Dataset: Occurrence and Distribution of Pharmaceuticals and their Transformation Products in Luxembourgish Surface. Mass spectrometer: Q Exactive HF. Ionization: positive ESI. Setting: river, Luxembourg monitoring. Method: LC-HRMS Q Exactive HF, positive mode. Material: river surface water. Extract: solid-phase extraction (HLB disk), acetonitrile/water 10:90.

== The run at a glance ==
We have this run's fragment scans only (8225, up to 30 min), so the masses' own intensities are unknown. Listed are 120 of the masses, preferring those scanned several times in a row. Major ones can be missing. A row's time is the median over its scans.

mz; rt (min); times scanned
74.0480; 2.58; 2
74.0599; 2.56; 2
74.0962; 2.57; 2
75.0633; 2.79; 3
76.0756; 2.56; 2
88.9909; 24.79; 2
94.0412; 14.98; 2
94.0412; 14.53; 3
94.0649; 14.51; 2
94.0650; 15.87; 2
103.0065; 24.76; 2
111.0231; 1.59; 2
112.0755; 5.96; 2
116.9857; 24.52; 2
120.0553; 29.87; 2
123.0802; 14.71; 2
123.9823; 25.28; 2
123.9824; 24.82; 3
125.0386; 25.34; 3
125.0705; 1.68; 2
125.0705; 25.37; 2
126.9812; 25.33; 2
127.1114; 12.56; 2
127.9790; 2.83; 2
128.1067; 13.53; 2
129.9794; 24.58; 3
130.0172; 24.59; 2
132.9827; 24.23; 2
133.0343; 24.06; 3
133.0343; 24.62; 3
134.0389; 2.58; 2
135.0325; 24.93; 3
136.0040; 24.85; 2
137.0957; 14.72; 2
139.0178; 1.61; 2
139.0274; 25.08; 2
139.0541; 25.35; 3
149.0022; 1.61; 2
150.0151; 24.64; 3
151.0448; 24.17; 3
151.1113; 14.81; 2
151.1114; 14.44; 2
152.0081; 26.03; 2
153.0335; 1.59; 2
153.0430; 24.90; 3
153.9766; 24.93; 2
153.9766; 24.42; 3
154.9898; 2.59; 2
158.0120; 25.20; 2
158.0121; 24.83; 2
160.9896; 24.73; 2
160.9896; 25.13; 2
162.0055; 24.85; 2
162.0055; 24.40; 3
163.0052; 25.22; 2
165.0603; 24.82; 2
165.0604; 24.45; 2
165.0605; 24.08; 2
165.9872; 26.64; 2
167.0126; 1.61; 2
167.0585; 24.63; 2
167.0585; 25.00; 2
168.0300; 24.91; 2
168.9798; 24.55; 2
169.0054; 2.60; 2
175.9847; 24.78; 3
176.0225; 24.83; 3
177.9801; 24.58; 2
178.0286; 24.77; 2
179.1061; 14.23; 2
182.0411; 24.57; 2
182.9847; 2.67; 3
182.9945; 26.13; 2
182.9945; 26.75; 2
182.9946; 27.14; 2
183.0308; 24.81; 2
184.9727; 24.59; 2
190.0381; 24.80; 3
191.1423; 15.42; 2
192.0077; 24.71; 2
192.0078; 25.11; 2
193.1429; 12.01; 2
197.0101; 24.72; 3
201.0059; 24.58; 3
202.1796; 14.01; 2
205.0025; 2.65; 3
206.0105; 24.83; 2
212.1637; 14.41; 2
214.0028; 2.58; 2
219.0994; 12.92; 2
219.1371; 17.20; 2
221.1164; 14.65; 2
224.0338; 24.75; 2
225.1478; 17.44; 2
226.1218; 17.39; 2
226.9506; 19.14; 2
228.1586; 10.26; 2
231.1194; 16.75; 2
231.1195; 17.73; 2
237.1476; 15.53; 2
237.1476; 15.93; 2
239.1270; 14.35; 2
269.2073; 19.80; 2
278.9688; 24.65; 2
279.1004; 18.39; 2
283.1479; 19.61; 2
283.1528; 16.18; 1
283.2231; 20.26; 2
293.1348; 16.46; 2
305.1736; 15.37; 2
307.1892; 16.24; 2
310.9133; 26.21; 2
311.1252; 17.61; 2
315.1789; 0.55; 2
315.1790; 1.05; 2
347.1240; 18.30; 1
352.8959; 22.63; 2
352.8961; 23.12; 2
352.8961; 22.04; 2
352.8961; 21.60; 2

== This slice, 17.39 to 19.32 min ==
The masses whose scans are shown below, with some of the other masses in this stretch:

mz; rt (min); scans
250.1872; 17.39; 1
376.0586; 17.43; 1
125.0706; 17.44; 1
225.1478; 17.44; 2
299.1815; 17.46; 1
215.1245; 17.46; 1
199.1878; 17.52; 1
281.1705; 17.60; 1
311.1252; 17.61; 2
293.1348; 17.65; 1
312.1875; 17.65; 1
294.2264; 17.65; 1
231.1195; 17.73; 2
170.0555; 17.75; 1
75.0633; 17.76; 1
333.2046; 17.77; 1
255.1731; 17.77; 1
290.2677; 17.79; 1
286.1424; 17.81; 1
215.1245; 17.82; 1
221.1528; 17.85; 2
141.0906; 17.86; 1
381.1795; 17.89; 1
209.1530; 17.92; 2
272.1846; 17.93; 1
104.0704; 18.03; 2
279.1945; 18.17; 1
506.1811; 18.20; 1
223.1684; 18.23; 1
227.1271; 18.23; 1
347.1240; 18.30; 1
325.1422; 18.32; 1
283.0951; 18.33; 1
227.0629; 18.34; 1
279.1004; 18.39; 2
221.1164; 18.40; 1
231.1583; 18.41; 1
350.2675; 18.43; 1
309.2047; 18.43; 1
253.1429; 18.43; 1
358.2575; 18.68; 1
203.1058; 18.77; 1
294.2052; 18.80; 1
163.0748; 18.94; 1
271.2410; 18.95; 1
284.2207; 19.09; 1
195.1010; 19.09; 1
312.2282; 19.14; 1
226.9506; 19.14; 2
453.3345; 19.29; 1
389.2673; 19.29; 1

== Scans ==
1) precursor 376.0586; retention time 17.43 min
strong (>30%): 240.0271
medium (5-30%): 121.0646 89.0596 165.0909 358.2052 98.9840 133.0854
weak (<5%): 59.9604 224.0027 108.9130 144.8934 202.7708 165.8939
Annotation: By mass alone: 165.0909 C10H13O2+, 133.0854 C6H13O3+, 121.0646 C8H9O+, 89.0596 C4H9O2+.

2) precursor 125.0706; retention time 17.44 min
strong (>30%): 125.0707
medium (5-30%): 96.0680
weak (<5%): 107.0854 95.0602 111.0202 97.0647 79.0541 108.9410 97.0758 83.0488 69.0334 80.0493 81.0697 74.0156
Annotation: Likely formula C6H8N2O ([M+H]+, ion C6H9N2O+). (p = 0.83).
Possible structures for C6H8N2O [M+H]+ (probability): 0.23 Cn1cnc(CC=O)c1; 0.07 2-(3-methylimidazol-4-yl)acetaldehyde, Cn1cncc1CC=O; 0.70 something else
Peaks: 125.0707 C6H9N2O+ precursor; 97.0758 C5H9N2+ (CO lost); 95.0602 C5H7N2+ (CH2O lost); 83.0488 C5H7O+ (CH2N2 lost); 80.0493 C5H6N+ (CH3NO lost); 69.0334 C4H5O+ (C2H4N2 lost)

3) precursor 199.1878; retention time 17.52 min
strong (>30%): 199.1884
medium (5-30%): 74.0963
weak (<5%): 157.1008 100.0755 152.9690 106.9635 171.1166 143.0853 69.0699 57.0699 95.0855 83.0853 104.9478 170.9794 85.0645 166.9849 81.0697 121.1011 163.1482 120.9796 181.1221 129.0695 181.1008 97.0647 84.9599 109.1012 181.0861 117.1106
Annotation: By mass alone: 74.0963 C4H12N+.

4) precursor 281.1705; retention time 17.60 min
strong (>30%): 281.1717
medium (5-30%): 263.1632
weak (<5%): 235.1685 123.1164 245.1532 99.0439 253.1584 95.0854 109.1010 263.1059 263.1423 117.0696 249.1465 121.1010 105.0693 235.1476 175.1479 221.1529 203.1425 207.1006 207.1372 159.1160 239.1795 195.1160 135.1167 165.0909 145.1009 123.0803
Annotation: By mass alone: 123.1164 C9H15+, 109.1010 C8H13+, 99.0439 C5H7O2+, 95.0854 C7H11+.

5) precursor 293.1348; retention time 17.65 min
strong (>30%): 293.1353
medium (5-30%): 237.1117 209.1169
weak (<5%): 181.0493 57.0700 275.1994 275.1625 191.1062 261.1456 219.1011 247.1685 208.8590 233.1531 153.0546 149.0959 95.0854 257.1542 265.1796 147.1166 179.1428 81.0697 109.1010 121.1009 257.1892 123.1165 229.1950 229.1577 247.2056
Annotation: Ion formula probably C14H22NaO5+. This ion alone may not settle the call. (p = 0.55).
Peaks: 293.1353 C14H22NaO5+ precursor; 237.1117 C13H17O4+; 219.1011 C13H15O3+; 209.1169 C12H17O3+ (C2H5NaO2 lost); 191.1062 C12H15O2+; 181.0493 C9H9O4+; 179.1428 C12H19O+; 153.0546 C8H9O3+; 149.0959 C10H13O+; 147.1166 C11H15+; 123.1165 C9H15+; 121.1009 C9H13+; 109.1010 C8H13+; 95.0854 C7H11+; 81.0697 C6H9+; 57.0700 C4H9+

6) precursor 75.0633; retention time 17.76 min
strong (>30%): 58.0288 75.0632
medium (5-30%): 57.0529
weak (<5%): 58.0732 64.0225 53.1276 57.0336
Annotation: Likely formula C3H7NO ([M+H]+, ion C3H8NO+). The selected precursor is its M+1 isotope peak. (p = 0.85)

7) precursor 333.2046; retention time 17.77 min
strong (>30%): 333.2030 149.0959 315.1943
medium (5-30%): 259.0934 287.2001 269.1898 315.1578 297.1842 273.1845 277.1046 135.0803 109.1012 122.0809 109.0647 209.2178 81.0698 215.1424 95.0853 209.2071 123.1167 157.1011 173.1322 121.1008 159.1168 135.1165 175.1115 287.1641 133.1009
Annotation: Mass differences fit H2O to 315.1943, 2 H2O to 297.1842, CH2O2 to 287.2001, CH2O2 + H2O to 269.1898. By mass alone: 173.1322 C13H17+, 159.1168 C12H15+, 157.1011 C12H13+, 149.0959 C10H13O+, 135.1165 C10H15+, 135.0803 C9H11O+, 133.1009 C10H13+, 123.1167 C9H15+, 122.0809 C4H12NO3+, 121.1008 C9H13+, 109.1012 C8H13+, 109.0647 C7H9O+, 95.0853 C7H11+, 81.0698 C6H9+.

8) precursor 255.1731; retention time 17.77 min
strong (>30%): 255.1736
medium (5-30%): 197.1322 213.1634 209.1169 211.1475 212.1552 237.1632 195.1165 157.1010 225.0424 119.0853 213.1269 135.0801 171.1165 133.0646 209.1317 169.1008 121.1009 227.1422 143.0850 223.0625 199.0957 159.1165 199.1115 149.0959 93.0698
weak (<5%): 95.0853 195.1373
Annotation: Ion formula C18H23O+; adduct and structure open. (p = 0.95).
Peaks: 255.1736 C18H23O+ precursor; 237.1632 C18H21+ (H2O lost); 227.1422 C16H19O+ (C2H4 lost); 213.1634 C16H21+ (C2H2O lost); 213.1269 C15H17O+ (C3H6 lost); 212.1552 C16H20+•; 211.1475 C16H19+ (C2H4O lost); 209.1317 C16H17+ (C2H6O lost); 199.1115 C14H15O+ (C4H8 lost); 197.1322 C15H17+ (C3H6O lost); 195.1165 C15H15+ (C3H8O lost); 171.1165 C13H15+ (C5H8O lost); 169.1008 C13H13+ (C5H10O lost); 159.1165 C12H15+ (C6H8O lost); 157.1010 C12H13+ (C6H10O lost); 149.0959 C10H13O+; 143.0850 C11H11+; 135.0801 C9H11O+; 133.0646 C9H9O+; 121.1009 C9H13+; 119.0853 C9H11+; 95.0853 C7H11+; 93.0698 C7H9+

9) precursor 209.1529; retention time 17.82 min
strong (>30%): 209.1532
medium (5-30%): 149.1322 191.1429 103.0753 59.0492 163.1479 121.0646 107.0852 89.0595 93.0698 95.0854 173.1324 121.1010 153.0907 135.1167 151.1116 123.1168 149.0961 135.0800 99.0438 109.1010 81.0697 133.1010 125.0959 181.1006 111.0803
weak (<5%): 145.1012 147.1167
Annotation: Likely formula C13H20O2 ([M+H]+, ion C13H21O2+). (p = 0.91).
Peaks: 209.1532 C13H21O2+ precursor; 191.1429 C13H19O+ (H2O lost); 173.1324 C13H17+ (2 H2O lost); 163.1479 C12H19+ (CH2O2 lost); 153.0907 C9H13O2+ (C4H8 lost); 151.1116 C10H15O+ (C3H6O lost); 149.1322 C11H17+ (C2H4O2 lost); 149.0961 C10H13O+ (C3H8O lost); 147.1167 C11H15+ (C2H6O2 lost); 145.1012 C11H13+; 135.1167 C10H15+ (C3H6O2 lost); 135.0800 C9H11O+ (C4H10O lost); 133.1010 C10H13+ (C3H8O2 lost); 125.0959 C8H13O+ (C5H8O lost); 123.1168 C9H15+ (C4H6O2 lost); 121.1010 C9H13+ (C4H8O2 lost); 121.0646 C8H9O+ (C5H12O lost); 111.0803 C7H11O+ (C6H10O lost); 109.1010 C8H13+; 107.0852 C8H11+; 103.0753 C5H11O2+; 99.0438 C5H7O2+; 95.0854 C7H11+; 93.0698 C7H9+; 81.0697 C6H9+; 59.0492 C3H7O+

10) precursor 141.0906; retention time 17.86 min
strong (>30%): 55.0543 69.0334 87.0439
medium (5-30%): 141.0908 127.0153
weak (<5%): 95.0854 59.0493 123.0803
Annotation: Ion formula C8H13O2+; adduct and structure open. (p = 1.00).
Peaks: 141.0908 C8H13O2+ precursor; 95.0854 C7H11+ (CH2O2 lost); 87.0439 C4H7O2+ (C4H6 lost); 69.0334 C4H5O+ (C4H8O lost); 55.0543 C4H7+ (C4H6O2 lost)

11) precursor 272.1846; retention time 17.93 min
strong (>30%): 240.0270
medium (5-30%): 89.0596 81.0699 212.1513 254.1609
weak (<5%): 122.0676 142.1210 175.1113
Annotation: By mass alone: 89.0596 C4H9O2+, 81.0699 C6H9+.

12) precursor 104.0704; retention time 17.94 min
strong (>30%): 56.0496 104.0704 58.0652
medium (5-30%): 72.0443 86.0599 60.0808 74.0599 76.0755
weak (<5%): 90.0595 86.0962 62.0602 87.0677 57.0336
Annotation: Ion formula C4H10NO2+; adduct and structure open. (p = 1.00).
Peaks: 104.0704 C4H10NO2+ precursor; 86.0599 C4H8NO+ (H2O lost); 76.0755 C3H10NO+ (CO lost); 74.0599 C3H8NO+ (CH2O lost); 72.0443 C3H6NO+ (CH4O lost); 60.0808 C3H10N+ (CO2 lost); 58.0652 C3H8N+ (CH2O2 lost); 56.0496 C3H6N+ (CH4O2 lost)

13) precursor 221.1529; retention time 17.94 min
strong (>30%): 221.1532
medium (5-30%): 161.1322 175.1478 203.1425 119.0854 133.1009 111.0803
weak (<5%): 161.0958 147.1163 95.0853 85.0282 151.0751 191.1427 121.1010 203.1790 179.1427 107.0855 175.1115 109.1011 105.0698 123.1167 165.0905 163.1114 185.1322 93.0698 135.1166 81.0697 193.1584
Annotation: Ion formula C14H21O2+; adduct and structure open. (p = 1.00).
Peaks: 221.1532 C14H21O2+ precursor; 203.1425 C14H19O+ (H2O lost); 193.1584 C13H21O+ (CO lost); 191.1427 C13H19O+ (CH2O lost); 185.1322 C14H17+ (2 H2O lost); 179.1427 C12H19O+ (C2H2O lost); 175.1478 C13H19+ (CH2O2 lost); 175.1115 C12H15O+ (C2H6O lost); 165.0905 C10H13O2+ (C4H8 lost); 163.1114 C11H15O+ (C3H6O lost); 161.1322 C12H17+ (C2H4O2 lost); 161.0958 C11H13O+ (C3H8O lost); 151.0751 C9H11O2+ (C5H10 lost); 147.1163 C11H15+ (C3H6O2 lost); 135.1166 C10H15+ (C4H6O2 lost); 133.1009 C10H13+ (C4H8O2 lost); 123.1167 C9H15+ (C5H6O2 lost); 121.1010 C9H13+; 119.0854 C9H11+; 111.0803 C7H11O+; 109.1011 C8H13+; 107.0855 C8H11+; 105.0698 C8H9+; 95.0853 C7H11+; 93.0698 C7H9+; 85.0282 C4H5O2+; 81.0697 C6H9+

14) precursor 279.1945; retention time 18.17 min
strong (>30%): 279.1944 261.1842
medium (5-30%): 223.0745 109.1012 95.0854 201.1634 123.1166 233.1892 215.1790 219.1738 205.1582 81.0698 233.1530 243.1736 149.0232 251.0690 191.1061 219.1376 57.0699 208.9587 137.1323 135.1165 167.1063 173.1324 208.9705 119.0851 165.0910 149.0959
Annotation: Ion formula C17H27O3+; adduct and structure open. (p = 0.95).
Peaks: 279.1944 C17H27O3+ precursor; 261.1842 C17H25O2+ (H2O lost); 243.1736 C17H23O+ (2 H2O lost); 233.1892 C16H25O+ (CH2O2 lost); 233.1530 C15H21O2+ (C2H6O lost); 219.1738 C15H23O+ (C2H4O2 lost); 219.1376 C14H19O2+ (C3H8O lost); 215.1790 C16H23+ (CH2O2 + H2O lost); 205.1582 C14H21O+ (C3H6O2 lost); 201.1634 C15H21+ (C2H6O3 lost); 191.1061 C12H15O2+ (C5H12O lost); 173.1324 C13H17+; 167.1063 C10H15O2+; 165.0910 C10H13O2+; 149.0959 C10H13O+; 137.1323 C10H17+; 135.1165 C10H15+; 123.1166 C9H15+; 119.0851 C9H11+; 109.1012 C8H13+; 95.0854 C7H11+; 81.0698 C6H9+; 57.0699 C4H9+

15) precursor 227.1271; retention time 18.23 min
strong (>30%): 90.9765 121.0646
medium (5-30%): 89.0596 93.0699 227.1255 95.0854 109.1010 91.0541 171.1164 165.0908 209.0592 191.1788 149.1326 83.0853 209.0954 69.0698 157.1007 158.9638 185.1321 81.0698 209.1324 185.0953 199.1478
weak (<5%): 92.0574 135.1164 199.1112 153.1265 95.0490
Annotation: Ion formula C12H19O4+; adduct and structure open. (p = 0.94).
Peaks: 227.1255 C12H19O4+ precursor; 165.0908 C10H13O2+ (C2H6O2 lost); 153.1265 C10H17O+ (C2H2O3 lost); 149.1326 C11H17+ (CH2O4 lost); 135.1164 C10H15+ (C2H4O4 lost); 121.0646 C8H9O+; 109.1010 C8H13+; 95.0854 C7H11+; 95.0490 C6H7O+; 93.0699 C7H9+; 91.0541 C7H7+; 89.0596 C4H9O2+; 83.0853 C6H11+; 81.0698 C6H9+; 69.0698 C5H9+

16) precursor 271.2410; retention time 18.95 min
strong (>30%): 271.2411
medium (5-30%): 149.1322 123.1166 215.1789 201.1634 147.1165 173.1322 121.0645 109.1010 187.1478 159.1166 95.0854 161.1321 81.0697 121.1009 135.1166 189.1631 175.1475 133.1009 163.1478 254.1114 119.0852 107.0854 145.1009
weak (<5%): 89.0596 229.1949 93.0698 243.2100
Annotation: Ion formula C20H31+; adduct and structure open. (p = 1.00).
Peaks: 271.2411 C20H31+ precursor; 243.2100 C18H27+ (C2H4 lost); 229.1949 C17H25+ (C3H6 lost); 215.1789 C16H23+ (C4H8 lost); 201.1634 C15H21+ (C5H10 lost); 189.1631 C14H21+ (C6H10 lost); 187.1478 C14H19+ (C6H12 lost); 175.1475 C13H19+ (C7H12 lost); 173.1322 C13H17+ (C7H14 lost); 163.1478 C12H19+; 161.1321 C12H17+; 159.1166 C12H15+; 149.1322 C11H17+; 147.1165 C11H15+; 145.1009 C11H13+; 135.1166 C10H15+; 133.1009 C10H13+; 123.1166 C9H15+; 121.1009 C9H13+; 119.0852 C9H11+; 109.1010 C8H13+; 107.0854 C8H11+; 95.0854 C7H11+; 93.0698 C7H9+; 81.0697 C6H9+

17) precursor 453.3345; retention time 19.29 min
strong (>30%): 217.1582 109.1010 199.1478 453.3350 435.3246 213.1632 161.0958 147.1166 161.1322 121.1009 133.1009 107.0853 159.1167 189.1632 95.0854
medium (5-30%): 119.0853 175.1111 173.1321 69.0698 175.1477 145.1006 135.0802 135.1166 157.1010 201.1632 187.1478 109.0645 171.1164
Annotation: Ion formula C30H45O3+; adduct and structure open. (p = 1.00).
Peaks: 453.3350 C30H45O3+ precursor; 435.3246 C30H43O2+ (H2O lost); 217.1582 C15H21O+; 213.1632 C16H21+; 201.1632 C15H21+; 199.1478 C15H19+; 189.1632 C14H21+; 187.1478 C14H19+; 175.1477 C13H19+; 175.1111 C12H15O+; 173.1321 C13H17+; 171.1164 C13H15+; 161.1322 C12H17+; 161.0958 C11H13O+; 159.1167 C12H15+; 157.1010 C12H13+; 147.1166 C11H15+; 145.1006 C11H13+; 135.1166 C10H15+; 135.0802 C9H11O+; 133.1009 C10H13+; 121.1009 C9H13+; 119.0853 C9H11+; 109.1010 C8H13+; 109.0645 C7H9O+; 107.0853 C8H11+; 95.0854 C7H11+; 69.0698 C5H9+

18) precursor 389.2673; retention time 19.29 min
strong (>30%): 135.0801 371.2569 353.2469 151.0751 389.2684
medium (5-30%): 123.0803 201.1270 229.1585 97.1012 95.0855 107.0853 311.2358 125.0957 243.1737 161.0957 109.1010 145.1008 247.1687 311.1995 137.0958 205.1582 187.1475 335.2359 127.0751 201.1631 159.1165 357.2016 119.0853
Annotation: Ion formula C24H37O4+; adduct and structure open. (p = 0.99).
Peaks: 389.2684 C24H37O4+ precursor; 371.2569 C24H35O3+ (H2O lost); 353.2469 C24H33O2+ (2 H2O lost); 335.2359 C24H31O+ (3 H2O lost); 311.2358 C22H31O+ (C2H6O3 lost); 311.1995 C21H27O2+; 247.1687 C16H23O2+; 243.1737 C17H23O+; 229.1585 C16H21O+; 205.1582 C14H21O+; 201.1631 C15H21+; 201.1270 C14H17O+; 187.1475 C14H19+; 161.0957 C11H13O+; 159.1165 C12H15+; 151.0751 C9H11O2+; 145.1008 C11H13+; 137.0958 C9H13O+; 135.0801 C9H11O+; 127.0751 C7H11O2+; 125.0957 C8H13O+; 123.0803 C8H11O+; 119.0853 C9H11+; 109.1010 C8H13+; 107.0853 C8H11+; 97.1012 C7H13+; 95.0855 C7H11+

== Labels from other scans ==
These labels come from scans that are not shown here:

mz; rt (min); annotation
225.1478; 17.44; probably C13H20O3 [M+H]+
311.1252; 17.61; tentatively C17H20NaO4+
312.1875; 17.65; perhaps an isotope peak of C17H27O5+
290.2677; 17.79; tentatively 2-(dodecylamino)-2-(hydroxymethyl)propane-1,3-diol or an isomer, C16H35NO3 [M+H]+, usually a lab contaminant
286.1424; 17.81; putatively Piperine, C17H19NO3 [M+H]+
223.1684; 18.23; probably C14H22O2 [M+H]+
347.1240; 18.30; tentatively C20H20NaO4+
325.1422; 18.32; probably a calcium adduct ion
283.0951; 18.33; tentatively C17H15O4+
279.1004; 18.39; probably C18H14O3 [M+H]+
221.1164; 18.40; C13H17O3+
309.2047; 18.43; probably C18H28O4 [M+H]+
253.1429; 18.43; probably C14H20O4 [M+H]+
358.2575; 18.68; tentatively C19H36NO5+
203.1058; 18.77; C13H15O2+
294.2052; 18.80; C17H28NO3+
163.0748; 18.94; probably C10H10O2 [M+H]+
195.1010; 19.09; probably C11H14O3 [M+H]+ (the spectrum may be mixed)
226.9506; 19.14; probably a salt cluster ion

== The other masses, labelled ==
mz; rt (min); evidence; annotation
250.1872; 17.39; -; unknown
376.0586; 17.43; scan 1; unknown
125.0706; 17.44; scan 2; probably C6H8N2O [M+H]+
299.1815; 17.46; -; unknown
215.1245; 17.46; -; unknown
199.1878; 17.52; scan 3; unknown
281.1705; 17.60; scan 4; unknown
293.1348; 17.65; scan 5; tentatively C14H22NaO5+
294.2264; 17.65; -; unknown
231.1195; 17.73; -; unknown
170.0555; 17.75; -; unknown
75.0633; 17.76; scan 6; perhaps an isotope peak of C3H8NO+
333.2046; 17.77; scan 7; unknown
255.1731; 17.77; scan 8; C18H23O+
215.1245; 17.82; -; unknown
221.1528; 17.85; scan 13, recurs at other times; C14H21O2+ (perhaps background, or a peak's tail)
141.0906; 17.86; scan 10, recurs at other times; C8H13O2+ (perhaps background, or a peak's tail)
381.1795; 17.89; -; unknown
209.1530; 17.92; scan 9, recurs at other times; probably C13H20O2 [M+H]+ (perhaps background, or a peak's tail)
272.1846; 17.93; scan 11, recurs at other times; unknown (perhaps background, or a peak's tail)
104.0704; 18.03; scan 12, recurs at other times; C4H10NO2+ (perhaps background, or a peak's tail)
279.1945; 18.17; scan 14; C17H27O3+
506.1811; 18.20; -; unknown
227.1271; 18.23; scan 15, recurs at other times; C12H19O4+ (perhaps background, or a peak's tail)
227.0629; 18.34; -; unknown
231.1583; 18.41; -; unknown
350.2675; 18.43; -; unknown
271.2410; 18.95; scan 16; C20H31+
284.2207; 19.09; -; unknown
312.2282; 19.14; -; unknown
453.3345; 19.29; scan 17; C30H45O3+
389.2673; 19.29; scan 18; C24H37O4+